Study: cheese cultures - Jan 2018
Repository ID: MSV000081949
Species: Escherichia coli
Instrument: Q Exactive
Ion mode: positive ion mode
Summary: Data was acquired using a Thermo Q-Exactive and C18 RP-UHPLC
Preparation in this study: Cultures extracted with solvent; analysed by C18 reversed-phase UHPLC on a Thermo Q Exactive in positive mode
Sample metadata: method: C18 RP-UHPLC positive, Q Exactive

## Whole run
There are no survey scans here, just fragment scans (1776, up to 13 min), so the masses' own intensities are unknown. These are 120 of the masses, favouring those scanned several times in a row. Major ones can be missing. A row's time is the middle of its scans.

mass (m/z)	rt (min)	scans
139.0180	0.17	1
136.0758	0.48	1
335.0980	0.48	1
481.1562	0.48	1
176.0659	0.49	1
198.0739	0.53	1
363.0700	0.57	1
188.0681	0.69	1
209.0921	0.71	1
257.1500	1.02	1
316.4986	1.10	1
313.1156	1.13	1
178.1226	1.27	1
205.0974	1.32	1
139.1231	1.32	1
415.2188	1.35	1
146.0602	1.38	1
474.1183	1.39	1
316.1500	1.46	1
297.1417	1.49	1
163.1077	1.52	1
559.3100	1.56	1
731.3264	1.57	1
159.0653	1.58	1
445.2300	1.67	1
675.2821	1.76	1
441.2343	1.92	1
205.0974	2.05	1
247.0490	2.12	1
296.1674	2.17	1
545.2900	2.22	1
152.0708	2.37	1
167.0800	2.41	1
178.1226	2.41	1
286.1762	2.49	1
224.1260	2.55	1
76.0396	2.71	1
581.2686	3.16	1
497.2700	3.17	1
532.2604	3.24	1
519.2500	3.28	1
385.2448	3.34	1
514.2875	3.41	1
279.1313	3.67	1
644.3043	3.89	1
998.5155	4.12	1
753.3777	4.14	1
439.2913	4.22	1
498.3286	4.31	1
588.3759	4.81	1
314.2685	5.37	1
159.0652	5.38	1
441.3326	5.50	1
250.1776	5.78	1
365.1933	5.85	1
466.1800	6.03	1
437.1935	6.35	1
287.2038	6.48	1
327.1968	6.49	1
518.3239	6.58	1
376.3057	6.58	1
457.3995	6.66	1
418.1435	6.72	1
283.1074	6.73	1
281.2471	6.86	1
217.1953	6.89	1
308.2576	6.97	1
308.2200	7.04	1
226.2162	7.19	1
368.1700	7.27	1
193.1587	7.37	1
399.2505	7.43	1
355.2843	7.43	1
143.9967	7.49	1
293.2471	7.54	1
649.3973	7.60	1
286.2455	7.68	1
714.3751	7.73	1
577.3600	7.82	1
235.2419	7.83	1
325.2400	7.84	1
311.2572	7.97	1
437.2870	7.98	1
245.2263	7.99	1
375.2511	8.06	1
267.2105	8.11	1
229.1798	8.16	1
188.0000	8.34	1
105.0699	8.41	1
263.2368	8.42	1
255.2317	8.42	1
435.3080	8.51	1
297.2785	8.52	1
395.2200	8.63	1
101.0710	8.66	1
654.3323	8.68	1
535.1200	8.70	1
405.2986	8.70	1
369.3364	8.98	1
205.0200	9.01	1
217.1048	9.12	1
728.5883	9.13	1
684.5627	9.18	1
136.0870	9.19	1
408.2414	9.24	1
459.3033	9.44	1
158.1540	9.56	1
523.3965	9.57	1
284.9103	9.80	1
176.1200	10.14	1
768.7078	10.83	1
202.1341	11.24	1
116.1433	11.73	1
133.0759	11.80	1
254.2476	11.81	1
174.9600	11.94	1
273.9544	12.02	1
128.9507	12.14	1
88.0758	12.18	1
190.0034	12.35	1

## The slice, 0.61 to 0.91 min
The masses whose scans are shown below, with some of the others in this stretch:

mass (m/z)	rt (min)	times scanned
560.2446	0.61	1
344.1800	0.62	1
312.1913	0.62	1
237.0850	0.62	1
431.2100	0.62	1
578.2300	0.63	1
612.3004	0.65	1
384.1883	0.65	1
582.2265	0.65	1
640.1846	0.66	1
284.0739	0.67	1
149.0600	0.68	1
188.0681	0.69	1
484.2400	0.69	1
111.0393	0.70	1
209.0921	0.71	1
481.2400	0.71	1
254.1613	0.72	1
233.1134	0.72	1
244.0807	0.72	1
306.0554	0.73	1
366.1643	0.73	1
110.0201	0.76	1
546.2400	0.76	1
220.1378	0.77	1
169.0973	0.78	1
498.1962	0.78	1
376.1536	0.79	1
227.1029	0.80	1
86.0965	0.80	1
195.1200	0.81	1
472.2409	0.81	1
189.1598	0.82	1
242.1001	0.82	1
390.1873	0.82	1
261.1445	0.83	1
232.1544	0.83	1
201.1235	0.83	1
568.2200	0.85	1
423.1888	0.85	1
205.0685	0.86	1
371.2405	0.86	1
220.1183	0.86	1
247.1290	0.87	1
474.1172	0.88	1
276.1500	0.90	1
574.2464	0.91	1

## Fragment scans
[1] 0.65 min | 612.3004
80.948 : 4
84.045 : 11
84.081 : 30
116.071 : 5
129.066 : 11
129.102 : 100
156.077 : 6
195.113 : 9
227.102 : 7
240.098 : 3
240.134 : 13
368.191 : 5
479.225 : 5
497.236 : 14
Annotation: Low-mass fragments fit 156.077 C6H10N3O2+, 129.102 C6H13N2O+, 129.066 C5H9N2O2+, 84.081 C5H10N+, 84.045 C4H6NO+.

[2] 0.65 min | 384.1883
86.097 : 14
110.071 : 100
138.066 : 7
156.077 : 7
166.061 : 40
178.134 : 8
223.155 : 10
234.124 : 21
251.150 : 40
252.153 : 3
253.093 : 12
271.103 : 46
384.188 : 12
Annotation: Tentatively CCC(C)C(N)C(=O)NC(Cc1cnc[nH]1)C(=O)NC(CC(=O)O)C(=O)O or a related isomer (C16H25N5O6, [M+H]+). Estimated probability 0.52. Likely class: Polypeptides.
Assigned peaks:
384.188 = C16H26N5O6+ (precursor)
271.103 = C10H15N4O5+
253.093 = C10H13N4O4+
234.124 = C12H16N3O2+
223.155 = C11H19N4O+
178.134 = C10H16N3+
166.061 = C7H8N3O2+
156.077 = C6H10N3O2+
138.066 = C6H8N3O+
110.071 = C5H8N3+
86.097 = C5H12N+
Ranked candidates for C16H25N5O6 [M+H]+:
CCC(C)C(N)C(=O)NC(Cc1cnc[nH]1)C(=O)NC(CC(=O)O)C(=O)O: 0.11
CC(C)CC(N)C(=O)NC(Cc1cnc[nH]1)C(=O)NC(CC(=O)O)C(=O)O: 0.03
something else: 0.86

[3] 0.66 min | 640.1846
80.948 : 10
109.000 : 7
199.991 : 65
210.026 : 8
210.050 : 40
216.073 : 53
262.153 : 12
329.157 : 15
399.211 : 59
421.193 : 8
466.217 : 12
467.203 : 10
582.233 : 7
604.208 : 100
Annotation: Mass differences fit HCl to 604.208.

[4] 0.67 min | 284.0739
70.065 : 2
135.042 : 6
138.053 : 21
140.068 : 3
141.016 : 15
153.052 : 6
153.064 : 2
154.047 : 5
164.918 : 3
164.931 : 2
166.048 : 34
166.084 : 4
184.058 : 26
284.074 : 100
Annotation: C10H15NNaO7+; most likely C10H15NO7 as [M+Na]+. No structure assigned. Estimated probability 0.95. Likely class: Carboxylic acids and derivatives.
Assigned peaks:
284.074 = C10H15NNaO7+ (precursor)
184.058 = C6H11NNaO4+
166.084 = C7H13NNaO2+
166.048 = C6H9NNaO3+
154.047 = C5H9NNaO3+
153.052 = C6H10NaO3+
141.016 = C4H6NaO4+
140.068 = C5H11NNaO2+
138.053 = C5H9NNaO2+
135.042 = C6H8NaO2+
70.065 = C4H8N+
Ranked candidates for C10H15NO7 [M+Na]+:
2-(3-carboxypropanoylamino)hexanedioic acid, O=C(O)CCCC(NC(=O)CCC(=O)O)C(=O)O: 0.49
CC(=O)NC(CCOC(=O)CCC(=O)O)C(=O)O (in silico): 0.04
something else: 0.47

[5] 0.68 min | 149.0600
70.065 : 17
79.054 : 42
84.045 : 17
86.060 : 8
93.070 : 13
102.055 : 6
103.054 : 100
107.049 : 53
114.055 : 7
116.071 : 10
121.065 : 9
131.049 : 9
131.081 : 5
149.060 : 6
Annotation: Mass differences fit C2H2O to 107.049, CH2O2 to 103.054. Low-mass fragments fit 121.065 C8H9O+, 107.049 C7H7O+, 103.054 C8H7+, 93.070 C7H9+, 86.060 C4H8NO+, 79.054 C6H7+, 70.065 C4H8N+.

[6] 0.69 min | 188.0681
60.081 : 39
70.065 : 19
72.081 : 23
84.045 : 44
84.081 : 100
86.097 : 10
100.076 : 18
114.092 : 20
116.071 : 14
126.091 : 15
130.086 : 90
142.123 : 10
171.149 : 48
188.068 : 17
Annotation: Ion formula probably C9H11NNaO2+. Another ion of the same compound would help confirm this.

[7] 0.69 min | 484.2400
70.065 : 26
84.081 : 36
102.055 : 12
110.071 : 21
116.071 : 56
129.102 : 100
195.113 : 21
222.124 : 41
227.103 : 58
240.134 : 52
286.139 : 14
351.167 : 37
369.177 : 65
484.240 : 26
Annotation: C21H34N5O8+; most likely C21H33N5O8 as [M+H]+. No structure assigned. Estimated probability 0.85.
Assigned peaks:
484.240 = C21H34N5O8+ (precursor)
369.177 = C16H25N4O6+
351.167 = C16H23N4O5+
286.139 = C12H20N3O5+
240.134 = C11H18N3O3+
227.103 = C10H15N2O4+
222.124 = C11H16N3O2+
195.113 = C10H15N2O2+
129.102 = C6H13N2O+
116.071 = C5H10NO2+
110.071 = C5H8N3+
102.055 = C4H8NO2+
84.081 = C5H10N+
70.065 = C4H8N+
Ranked candidates:
NCCCCC(NC(=O)C1CCC(=O)N1)C(=O)NC(CCC(=O)O)C(=O)N1CCCC1C(=O)O as [M+H]+ (in silico): 0.07
NCCCCC(NC(=O)C(N)CCC(=O)O)C(=O)NC(CCC(=O)O)C(=O)N1CCCC1C(=O)O as [M+H-H2O]+ (in silico): 0.05
something else: 0.88

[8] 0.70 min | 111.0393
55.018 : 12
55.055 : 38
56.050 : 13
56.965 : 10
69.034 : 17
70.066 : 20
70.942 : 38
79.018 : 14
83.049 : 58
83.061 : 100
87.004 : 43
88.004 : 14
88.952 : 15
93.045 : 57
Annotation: Unknown.

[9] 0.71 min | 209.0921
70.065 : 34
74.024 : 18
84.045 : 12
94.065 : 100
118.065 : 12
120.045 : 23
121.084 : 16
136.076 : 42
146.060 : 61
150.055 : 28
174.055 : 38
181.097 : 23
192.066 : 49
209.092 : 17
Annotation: C10H12N2O3, seen as [M+H]+. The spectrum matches Kynurenine, Nc1ccccc1C(=O)CC(N)C(=O)O (MSI level 2).
Assigned peaks:
209.092 = C10H13N2O3+ (precursor)
192.066 = C10H10NO3+ (loss of NH3)
174.055 = C10H8NO2+ (loss of H2O + NH3)
150.055 = C8H8NO2+ (loss of C2H5NO)
146.060 = C9H8NO+ (loss of CH5NO2)
136.076 = C8H10NO+ (piece *CC(=O)c1ccccc1N)
120.045 = C7H6NO+ (piece *C(=O)c1ccccc1N)
118.065 = C8H8N+ (loss of C2H5NO3)
94.065 = C6H8N+ (piece *c1ccccc1N)
74.024 = C2H4NO2+

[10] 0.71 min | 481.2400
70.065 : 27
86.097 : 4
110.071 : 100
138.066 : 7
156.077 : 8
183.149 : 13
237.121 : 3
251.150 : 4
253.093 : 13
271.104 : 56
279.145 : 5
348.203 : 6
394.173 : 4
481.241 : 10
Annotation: C21H33N6O7+; most likely C21H32N6O7 as [M+H]+. No structure assigned. Estimated probability 1.00. Likely class: Polypeptides.
Assigned peaks:
481.241 = C21H33N6O7+ (precursor)
394.173 = C17H24N5O6+ (loss of C4H9NO)
348.203 = C17H26N5O3+
271.104 = C10H15N4O5+
253.093 = C10H13N4O4+
251.150 = C12H19N4O2+
183.149 = C10H19N2O+
156.077 = C6H10N3O2+
138.066 = C6H8N3O+
110.071 = C5H8N3+
70.065 = C4H8N+
Ranked candidates for C21H32N6O7 [M+H]+:
CC(C)CC(NC(=O)C1CCCN1)C(=O)NC(Cc1cnc[nH]1)C(=O)NC(CC(=O)O)C(=O)O (in silico): 0.14
CCC(C)C(NC(=O)C1CCCN1)C(=O)NC(Cc1cnc[nH]1)C(=O)NC(CC(=O)O)C(=O)O (in silico): 0.06
something else: 0.80

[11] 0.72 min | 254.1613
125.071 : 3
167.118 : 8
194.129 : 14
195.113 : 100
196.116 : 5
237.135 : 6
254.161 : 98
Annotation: Tentatively Verpacamide A, NC(N)=NCCCC1NC(=O)C2CCCN2C1=O or a related isomer (C11H19N5O2, [M+H]+). Estimated probability 0.60. Likely class: Carboxylic acids and derivatives.
Assigned peaks:
254.161 = C11H20N5O2+ (precursor)
237.135 = C11H17N4O2+ (loss of NH3)
195.113 = C10H15N2O2+ (loss of CH5N3)
194.129 = C10H16N3O+ (loss of CH4N2O)
167.118 = C9H15N2O+ (loss of C2H5N3O)

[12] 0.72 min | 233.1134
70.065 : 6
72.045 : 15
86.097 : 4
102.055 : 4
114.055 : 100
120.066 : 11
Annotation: C9H17N2O5+; most likely C9H16N2O5 as [M+H]+. No structure assigned. Estimated probability 0.99.
Assigned peaks:
120.066 = C4H10NO3+
114.055 = C5H8NO2+
72.045 = C3H6NO+
70.065 = C4H8N+
Ranked candidates for C9H16N2O5 [M+H]+:
2-(3-acetamidopropanoylamino)-3-hydroxybutanoic acid, CC(=O)NCCC(=O)NC(C(=O)O)C(C)O: 0.49
something else: 0.51

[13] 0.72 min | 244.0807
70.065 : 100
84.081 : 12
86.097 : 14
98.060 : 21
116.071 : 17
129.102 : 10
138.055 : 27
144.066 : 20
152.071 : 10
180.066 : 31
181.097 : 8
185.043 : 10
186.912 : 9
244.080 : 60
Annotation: Mass differences fit CH2O2 + H2O to 180.066. Tentative formulas, best first: C10H14NO6+ 0.88. Top candidate: [M+H]+ of C10H13NO6. If C10H14NO6+: fragments: 180.066 C9H10NO3+, 152.071 C8H10NO2+, 144.066 C6H10NO3+, 138.055 C7H8NO2+, 116.071 C5H10NO2+, 98.060 C5H8NO+, 84.081 C5H10N+, 70.065 C4H8N+.

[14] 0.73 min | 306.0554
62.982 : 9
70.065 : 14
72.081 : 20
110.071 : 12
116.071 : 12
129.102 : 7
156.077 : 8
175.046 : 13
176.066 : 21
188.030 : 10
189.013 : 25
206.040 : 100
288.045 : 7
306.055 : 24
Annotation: Appears at about the same time as scan 4, and the two masses fit one molecule, C10H15NO7, as [M+Na]+ there and [M+2Na-H]+ here. From this scan alone: Low-mass fragments fit 110.071 C5H8N3+, 72.081 C4H10N+, 70.065 C4H8N+. Tentative formulas, best first: C9H12N3O9+ 0.18.

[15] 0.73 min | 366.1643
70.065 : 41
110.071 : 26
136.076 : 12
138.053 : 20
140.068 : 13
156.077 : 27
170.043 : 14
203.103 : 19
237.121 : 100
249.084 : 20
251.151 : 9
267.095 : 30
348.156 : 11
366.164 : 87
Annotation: Mass differences fit C5H7NO3 to 237.121. Low-mass fragments fit 156.077 C6H10N3O2+, 136.076 C8H10NO+, 110.071 C5H8N3+, 70.065 C4H8N+.

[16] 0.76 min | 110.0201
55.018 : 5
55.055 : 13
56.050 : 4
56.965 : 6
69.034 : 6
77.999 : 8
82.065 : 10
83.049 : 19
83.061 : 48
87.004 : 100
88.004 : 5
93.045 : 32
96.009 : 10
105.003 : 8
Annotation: Low-mass fragments fit 55.018 C3H3O+.

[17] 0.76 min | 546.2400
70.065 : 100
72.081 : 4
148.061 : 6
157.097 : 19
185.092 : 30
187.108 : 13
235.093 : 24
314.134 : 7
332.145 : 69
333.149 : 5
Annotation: C22H36N5O11+; most likely C22H35N5O11 as [M+H]+. No structure assigned. Estimated probability 0.96. Likely class: Polypeptides.
Assigned peaks:
332.145 = C13H22N3O7+
314.134 = C13H20N3O6+
235.093 = C8H15N2O6+
187.108 = C8H15N2O3+
185.092 = C8H13N2O3+
157.097 = C7H13N2O2+
148.061 = C5H10NO4+
70.065 = C4H8N+
Ranked candidates for C22H35N5O11 [M+H]+:
CC(C)C(NC(=O)C(N)CC(=O)O)C(=O)N1CCCC1C(=O)NC(CO)C(=O)NC(CCC(=O)O)C(=O)O (in silico): 0.22
something else: 0.78

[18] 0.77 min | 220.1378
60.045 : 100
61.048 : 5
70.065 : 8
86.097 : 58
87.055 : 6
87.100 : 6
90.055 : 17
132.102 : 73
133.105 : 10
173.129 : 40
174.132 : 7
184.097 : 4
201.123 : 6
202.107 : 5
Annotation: Tentatively Serylleucine, CC(C)CC(NC(=O)C(N)CO)C(=O)O or a related isomer (C9H18N2O4, [M+H]+). What was isolated is the M+1 isotope of that ion. Estimated probability 0.60.

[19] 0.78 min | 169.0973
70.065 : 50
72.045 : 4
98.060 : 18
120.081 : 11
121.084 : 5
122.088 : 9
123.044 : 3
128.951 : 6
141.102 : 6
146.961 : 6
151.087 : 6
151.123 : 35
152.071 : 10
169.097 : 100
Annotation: [M+H]+ of C8H12N2O2; best candidate, uncertain: Cyclo(-Ala-Pro), CC1N=C(O)C2CCCN2C1=O. Estimated probability 0.61.
Assigned peaks:
169.097 = C8H13N2O2+ (precursor)
152.071 = C8H10NO2+ (loss of NH3)
151.087 = C8H11N2O+ (loss of H2O)
141.102 = C7H13N2O+ (loss of CO)
123.044 = C7H7O2+ (loss of CH6N2)
98.060 = C5H8NO+ (loss of C3H5NO)
72.045 = C3H6NO+ (loss of C5H7NO)
70.065 = C4H8N+ (loss of C4H5NO2)
Ranked candidates for C8H12N2O2 [M+H]+:
Cyclo(-Ala-Pro), CC1N=C(O)C2CCCN2C1=O: 0.61
something else: 0.39

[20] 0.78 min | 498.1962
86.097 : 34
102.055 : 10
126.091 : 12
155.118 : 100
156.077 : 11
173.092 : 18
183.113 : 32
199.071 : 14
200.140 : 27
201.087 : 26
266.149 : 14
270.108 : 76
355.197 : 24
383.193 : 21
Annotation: C17H33N5O10P+; most likely C17H32N5O10P as [M+H]+. No structure assigned. Estimated probability 0.92.
Assigned peaks:
383.193 = C15H32N2O7P+
270.108 = C11H16N3O5+
266.149 = C13H20N3O3+
201.087 = C8H13N2O4+
200.140 = C9H18N3O2+
199.071 = C8H11N2O4+
183.113 = C9H15N2O2+
173.092 = C7H13N2O3+
156.077 = C6H10N3O2+
155.118 = C8H15N2O+
126.091 = C7H12NO+
102.055 = C4H8NO2+
86.097 = C5H12N+

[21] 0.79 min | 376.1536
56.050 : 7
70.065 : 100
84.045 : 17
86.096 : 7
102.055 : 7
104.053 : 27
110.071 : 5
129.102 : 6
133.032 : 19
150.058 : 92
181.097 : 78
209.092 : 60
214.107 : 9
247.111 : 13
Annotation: C15H26N3O6S+; most likely C15H25N3O6S as [M+H]+. No structure assigned. Estimated probability 0.94.
Assigned peaks:
247.111 = C10H19N2O3S+
214.107 = C10H16NO4+
209.092 = C10H13N2O3+
181.097 = C9H13N2O2+
150.058 = C5H12NO2S+
133.032 = C5H9O2S+
129.102 = C6H13N2O+
110.071 = C5H8N3+
104.053 = C4H10NS+
102.055 = C4H8NO2+
86.096 = C5H12N+
84.045 = C4H6NO+
70.065 = C4H8N+
56.050 = C3H6N+
Ranked candidates for C15H25N3O6S [M+H]+:
Glu-Pro-Met, CSCCC(NC(=O)C1CCCN1C(=O)C(N)CCC(=O)O)C(=O)O: 0.11
Glu-Met-Pro, CSCCC(NC(=O)C(N)CCC(=O)O)C(=O)N1CCCC1C(=O)O: 0.10
something else: 0.79

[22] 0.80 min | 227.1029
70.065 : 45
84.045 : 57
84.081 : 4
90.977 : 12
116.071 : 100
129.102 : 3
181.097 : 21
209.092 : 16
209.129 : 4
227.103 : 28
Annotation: Putatively PyroGlu-Pro (C10H14N2O4, [M+H]+): O=C1CCC(C(=O)N2CCCC2C(=O)O)N1.
Assigned peaks:
227.103 = C10H15N2O4+ (precursor)
209.092 = C10H13N2O3+ (loss of H2O)
181.097 = C9H13N2O2+ (loss of CH2O2)
116.071 = C5H10NO2+
84.081 = C5H10N+
84.045 = C4H6NO+ (piece *C1CCC(=O)N1)
70.065 = C4H8N+ pyrrolinium (proline/pyrrolidine immonium)

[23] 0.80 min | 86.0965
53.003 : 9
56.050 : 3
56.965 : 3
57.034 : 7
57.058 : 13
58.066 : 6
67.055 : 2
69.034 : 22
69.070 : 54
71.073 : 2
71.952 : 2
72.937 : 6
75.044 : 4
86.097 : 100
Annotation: C5H12N+; most likely C5H11N as [M+H]+. No structure assigned. Estimated probability 0.79.
Assigned peaks:
86.097 = C5H12N+ (precursor)
69.070 = C5H9+ (loss of NH3)
58.066 = C3H8N+ (loss of C2H4)
56.050 = C3H6N+ (loss of C2H6)
Ranked candidates for C5H11N [M+H]+:
Piperidine, C1CCNCC1: 0.08
pentan-2-imine, CCCC(C)=N: 0.04
2-Methylpyrrolidine, CC1CCCN1: 0.03
something else: 0.85

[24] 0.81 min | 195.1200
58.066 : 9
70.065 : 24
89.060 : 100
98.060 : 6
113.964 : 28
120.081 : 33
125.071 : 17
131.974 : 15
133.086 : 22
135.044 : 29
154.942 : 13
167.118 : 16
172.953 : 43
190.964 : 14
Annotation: Low-mass fragments fit 70.065 C4H8N+.

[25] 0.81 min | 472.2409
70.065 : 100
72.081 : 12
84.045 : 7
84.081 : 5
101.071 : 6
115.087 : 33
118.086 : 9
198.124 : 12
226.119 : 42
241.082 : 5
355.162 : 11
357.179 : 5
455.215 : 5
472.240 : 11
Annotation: C20H34N5O8+; most likely C20H33N5O8 as [M+H]+. No structure assigned. Estimated probability 0.97.
Assigned peaks:
472.240 = C20H34N5O8+ (precursor)
455.215 = C20H31N4O8+ (loss of NH3)
355.162 = C15H23N4O6+
241.082 = C10H13N2O5+
226.119 = C10H16N3O3+
198.124 = C9H16N3O2+
118.086 = C5H12NO2+
115.087 = C5H11N2O+
101.071 = C4H9N2O+
84.081 = C5H10N+
84.045 = C4H6NO+
72.081 = C4H10N+
70.065 = C4H8N+
Ranked candidates for C20H33N5O8 [M+H]+:
CC(C)C(NC(=O)C(CCC(=O)O)NC(=O)C(CCC(N)=O)NC(=O)C1CCCN1)C(=O)O (in silico): 0.12
something else: 0.88

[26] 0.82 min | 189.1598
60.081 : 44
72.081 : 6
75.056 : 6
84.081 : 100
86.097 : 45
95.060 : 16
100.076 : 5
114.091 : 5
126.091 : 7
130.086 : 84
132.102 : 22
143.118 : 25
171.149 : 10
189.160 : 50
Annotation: The ion is C9H21N2O2+. Estimated probability 1.00. Likely class: Carboxylic acids and derivatives.
Assigned peaks:
189.160 = C9H21N2O2+ (precursor)
171.149 = C9H19N2O+ (loss of H2O)
143.118 = C7H15N2O+ (loss of C2H6O)
132.102 = C6H14NO2+ (loss of C3H7N)
130.086 = C6H12NO2+ (loss of C3H9N)
126.091 = C7H12NO+
114.091 = C6H12NO+ (loss of C3H9NO)
100.076 = C5H10NO+ (loss of C4H11NO)
95.060 = C5H7N2+
86.097 = C5H12N+
84.081 = C5H10N+
75.056 = C2H7N2O+
72.081 = C4H10N+
60.081 = C3H10N+

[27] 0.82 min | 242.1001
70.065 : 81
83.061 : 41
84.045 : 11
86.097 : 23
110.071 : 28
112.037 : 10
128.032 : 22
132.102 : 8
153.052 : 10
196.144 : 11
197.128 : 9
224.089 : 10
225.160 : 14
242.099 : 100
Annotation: [M+Na]+ of C9H17NO5; best candidate, uncertain: pantothenic acid, CC(C)(CO)C(O)C(=O)NCCC(=O)O. This scan alone may not settle the call. Estimated probability 0.61.
Assigned peaks:
242.099 = C9H17NNaO5+ (precursor)
224.089 = C9H15NNaO4+ (loss of H2O)
153.052 = C6H10NaO3+ (loss of C3H7NO2)
132.102 = C6H14NO2+
128.032 = C3H7NNaO3+
112.037 = C3H7NNaO2+
86.097 = C5H12N+
84.045 = C4H6NO+
70.065 = C4H8N+
Ranked candidates for C9H17NO5 [M+Na]+:
pantothenic acid, CC(C)(CO)C(O)C(=O)NCCC(=O)O: 0.61
something else: 0.39

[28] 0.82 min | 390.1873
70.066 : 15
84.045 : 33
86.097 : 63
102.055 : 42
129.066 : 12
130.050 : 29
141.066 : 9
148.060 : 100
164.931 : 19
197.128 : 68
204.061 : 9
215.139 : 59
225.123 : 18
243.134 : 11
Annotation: Tentatively Glu-Leu-Glu, CC(C)CC(NC(=O)C(N)CCC(=O)O)C(=O)NC(CCC(=O)O)C(=O)O or a related isomer (C16H27N3O8, [M+H]+). Estimated probability 0.61. Likely class: Polypeptides.
Assigned peaks:
243.134 = C11H19N2O4+
225.123 = C11H17N2O3+
215.139 = C10H19N2O3+
204.061 = C6H10N3O5+
197.128 = C10H17N2O2+
148.060 = C5H10NO4+
141.066 = C6H9N2O2+
130.050 = C5H8NO3+
129.066 = C5H9N2O2+
102.055 = C4H8NO2+
86.097 = C5H12N+
84.045 = C4H6NO+
70.066 = C4H8N+

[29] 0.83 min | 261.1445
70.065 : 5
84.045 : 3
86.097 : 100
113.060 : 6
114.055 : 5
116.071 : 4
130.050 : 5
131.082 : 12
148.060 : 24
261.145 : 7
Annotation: Formula C11H20N2O5, ion [M+H]+. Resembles Leu-Glu (CC(C)CC(N)C(=O)NC(CCC(=O)O)C(=O)O) but not peak for peak; possibly an isomer. The spectrum does not separate it from Isoleucylglutamate (CCC(C)C(N)C(=O)NC(CCC(=O)O)C(=O)O).
Assigned peaks:
261.145 = C11H21N2O5+ (precursor)
148.060 = C5H10NO4+
130.050 = C5H8NO3+
116.071 = C5H10NO2+
86.097 = C5H12N+
84.045 = C4H6NO+
70.065 = C4H8N+

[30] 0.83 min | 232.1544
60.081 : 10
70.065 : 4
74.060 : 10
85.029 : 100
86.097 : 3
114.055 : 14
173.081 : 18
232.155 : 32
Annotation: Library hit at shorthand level: CAR 4:0 | C11H22NO4 | [M]+.
Assigned peaks:
232.155 = C11H22NO4+ (precursor)
173.081 = C8H13O4+ (loss of C3H9N)
85.029 = C4H5O2+
60.081 = C3H10N+

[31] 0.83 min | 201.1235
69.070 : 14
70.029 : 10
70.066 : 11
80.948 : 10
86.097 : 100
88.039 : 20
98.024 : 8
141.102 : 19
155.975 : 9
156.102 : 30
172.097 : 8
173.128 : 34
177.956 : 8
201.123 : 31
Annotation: The ion is C9H17N2O3+. Estimated probability 0.98.
Assigned peaks:
201.123 = C9H17N2O3+ (precursor)
173.128 = C8H17N2O2+ (loss of CO)
172.097 = C8H14NO3+ (loss of CH3N)
156.102 = C8H14NO2+ (loss of CH3NO)
141.102 = C7H13N2O+ (loss of C2H4O2)
98.024 = C4H4NO2+
88.039 = C3H6NO2+
86.097 = C5H12N+
70.066 = C4H8N+
70.029 = C3H4NO+
69.070 = C5H9+

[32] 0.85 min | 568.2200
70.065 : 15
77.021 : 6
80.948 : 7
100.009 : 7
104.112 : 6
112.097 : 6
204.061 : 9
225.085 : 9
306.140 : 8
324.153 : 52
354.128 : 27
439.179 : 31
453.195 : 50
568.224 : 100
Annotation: Mass differences fit C5H7NO3 to 439.179. Low-mass fragments fit 70.065 C4H8N+.

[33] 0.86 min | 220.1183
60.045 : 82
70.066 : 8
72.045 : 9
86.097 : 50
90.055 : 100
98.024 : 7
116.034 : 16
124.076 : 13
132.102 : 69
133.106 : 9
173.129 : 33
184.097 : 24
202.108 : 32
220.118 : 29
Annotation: Elutes with scan 27, and the two masses fit one molecule, C9H17NO5, as [M+Na]+ there and [M+H]+ here. Likely pantothenic acid, CC(C)(CO)C(O)C(=O)NCCC(=O)O (C9H17NO5, [M+H]+). Estimated probability 0.83.
Assigned peaks:
220.118 = C9H18NO5+ (precursor)
202.108 = C9H16NO4+ (loss of H2O)
184.097 = C9H14NO3+ (loss of 2 H2O)
132.102 = C6H14NO2+ (loss of C3H4O3)
124.076 = C7H10NO+
116.034 = C4H6NO3+ (piece *C(=O)NCCC(=O)O)
98.024 = C4H4NO2+
90.055 = C3H8NO2+
86.097 = C5H12N+
72.045 = C3H6NO+
70.066 = C4H8N+
60.045 = C2H6NO+
Ranked candidates for C9H17NO5 [M+H]+:
pantothenic acid, CC(C)(CO)C(O)C(=O)NCCC(=O)O: 0.83
something else: 0.17

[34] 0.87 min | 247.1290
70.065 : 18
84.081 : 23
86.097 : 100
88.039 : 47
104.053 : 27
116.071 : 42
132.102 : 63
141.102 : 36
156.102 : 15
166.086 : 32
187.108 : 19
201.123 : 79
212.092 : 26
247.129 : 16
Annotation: [M+H]+, C10H18N2O5, C(C(C)C)C(NC(=O)C(N)CC(=O)O)C(=O)O, aspartylleucine [level 2] Regioisomers cannot be ruled out by MS2.
Assigned peaks:
247.129 = C10H19N2O5+ (precursor)
212.092 = C10H14NO4+ (loss of H2O + NH3)
201.123 = C9H17N2O3+ (loss of CH2O2)
187.108 = C8H15N2O3+ (loss of C2H4O2)
166.086 = C9H12NO2+
156.102 = C8H14NO2+ (loss of C2H5NO3)
141.102 = C7H13N2O+
132.102 = C6H14NO2+
116.071 = C5H10NO2+
88.039 = C3H6NO2+
86.097 = C5H12N+
84.081 = C5H10N+
70.065 = C4H8N+

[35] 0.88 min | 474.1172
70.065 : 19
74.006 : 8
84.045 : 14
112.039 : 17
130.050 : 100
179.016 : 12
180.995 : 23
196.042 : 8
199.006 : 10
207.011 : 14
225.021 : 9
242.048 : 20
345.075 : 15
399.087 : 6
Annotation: C18H24N3O10S+; most likely C18H23N3O10S as [M+H]+. No structure assigned. Estimated probability 0.93. Likely class: Carboxylic acids and derivatives.
Assigned peaks:
399.087 = C16H19N2O8S+ (loss of C2H5NO2)
345.075 = C13H17N2O7S+
242.048 = C10H12NO4S+
225.021 = C10H9O4S+
207.011 = C10H7O3S+
199.006 = C8H7O4S+
196.042 = C9H10NO2S+
180.995 = C8H5O3S+
179.016 = C9H7O2S+
130.050 = C5H8NO3+
112.039 = C5H6NO2+
84.045 = C4H6NO+
74.006 = C2H4NS+
70.065 = C4H8N+
Ranked candidates for C18H23N3O10S [M+H]+:
NC(CCC(=O)NC(CSc1cc(CC(=O)O)cc(O)c1O)C(=O)NCC(=O)O)C(=O)O (in silico): 0.12
NC(CCC(=O)NC(CSc1cc(C(O)C(=O)O)ccc1O)C(=O)NCC(=O)O)C(=O)O (in silico): 0.05
something else: 0.83

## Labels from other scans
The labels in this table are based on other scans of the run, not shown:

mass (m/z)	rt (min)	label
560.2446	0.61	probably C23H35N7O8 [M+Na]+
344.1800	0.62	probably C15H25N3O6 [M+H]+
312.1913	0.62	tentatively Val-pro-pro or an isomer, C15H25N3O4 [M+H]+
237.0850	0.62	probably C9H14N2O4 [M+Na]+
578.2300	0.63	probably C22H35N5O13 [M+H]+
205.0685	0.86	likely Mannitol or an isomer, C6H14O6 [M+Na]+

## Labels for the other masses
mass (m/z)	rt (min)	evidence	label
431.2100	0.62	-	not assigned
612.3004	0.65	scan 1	not assigned
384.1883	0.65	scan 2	tentatively CCC(C)C(N)C(=O)NC(Cc1cnc[nH]1)C(=O)NC(CC(=O)O)C(=O)O or an isomer, C16H25N5O6 [M+H]+
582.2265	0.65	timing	probably [M+2Na-H]+ of the molecule that gives 560.2446 (C23H35N7O8)
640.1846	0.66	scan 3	not assigned
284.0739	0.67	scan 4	probably C10H15NO7 [M+Na]+
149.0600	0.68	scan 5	not assigned
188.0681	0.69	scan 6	tentatively C9H11NNaO2+
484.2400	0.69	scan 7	probably C21H33N5O8 [M+H]+
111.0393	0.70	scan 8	not assigned
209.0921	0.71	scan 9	putatively Kynurenine, C10H12N2O3 [M+H]+
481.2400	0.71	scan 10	probably C21H32N6O7 [M+H]+
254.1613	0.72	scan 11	tentatively Verpacamide A or an isomer, C11H19N5O2 [M+H]+
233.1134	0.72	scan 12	probably C9H16N2O5 [M+H]+
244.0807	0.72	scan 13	not assigned
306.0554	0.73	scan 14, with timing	probably [M+2Na-H]+ of the molecule that gives 284.0739 (C10H15NO7)
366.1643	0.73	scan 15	not assigned
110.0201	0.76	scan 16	not assigned
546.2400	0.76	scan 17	probably C22H35N5O11 [M+H]+
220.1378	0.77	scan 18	perhaps an isotope peak of C9H19N2O4+
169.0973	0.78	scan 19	tentatively Cyclo(-Ala-Pro), C8H12N2O2 [M+H]+
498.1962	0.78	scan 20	probably C17H32N5O10P [M+H]+
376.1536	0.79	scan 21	probably C15H25N3O6S [M+H]+
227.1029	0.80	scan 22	putatively PyroGlu-Pro, C10H14N2O4 [M+H]+
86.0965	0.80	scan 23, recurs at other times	probably C5H11N [M+H]+ (perhaps background, or a peak's tail)
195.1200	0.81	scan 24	not assigned
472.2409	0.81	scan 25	probably C20H33N5O8 [M+H]+
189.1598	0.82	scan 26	C9H21N2O2+
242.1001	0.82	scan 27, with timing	probably [M+Na]+ of the molecule that gives 220.1183 (likely pantothenic acid)
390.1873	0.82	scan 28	tentatively Glu-Leu-Glu or an isomer, C16H27N3O8 [M+H]+
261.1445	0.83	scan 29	tentatively Leu-Glu or an isomer, C11H20N2O5 [M+H]+
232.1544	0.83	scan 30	putatively CAR 4:0, C11H22NO4 [M]+
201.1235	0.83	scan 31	C9H17N2O3+
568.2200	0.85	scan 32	not assigned
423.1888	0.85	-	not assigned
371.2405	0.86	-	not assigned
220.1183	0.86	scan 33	likely pantothenic acid, C9H17NO5 [M+H]+
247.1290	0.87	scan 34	putatively aspartylleucine or an isomer, C10H18N2O5 [M+H]+
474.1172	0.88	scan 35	probably C18H23N3O10S [M+H]+
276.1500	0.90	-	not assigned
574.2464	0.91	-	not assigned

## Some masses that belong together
- At 0.61 min, 2 masses probably come from one molecule, C23H35N7O8: 560.2446 [M+Na]+ and 582.2265 [M+2Na-H]+.
- At 0.67 min, 2 masses probably come from one molecule, C10H15NO7: 284.0739 [M+Na]+ and 306.0554 [M+2Na-H]+.
- At 0.86 min, 2 masses probably come from one molecule, likely pantothenic acid (C9H17NO5): 220.1183 [M+H]+ and 242.1001 [M+Na]+.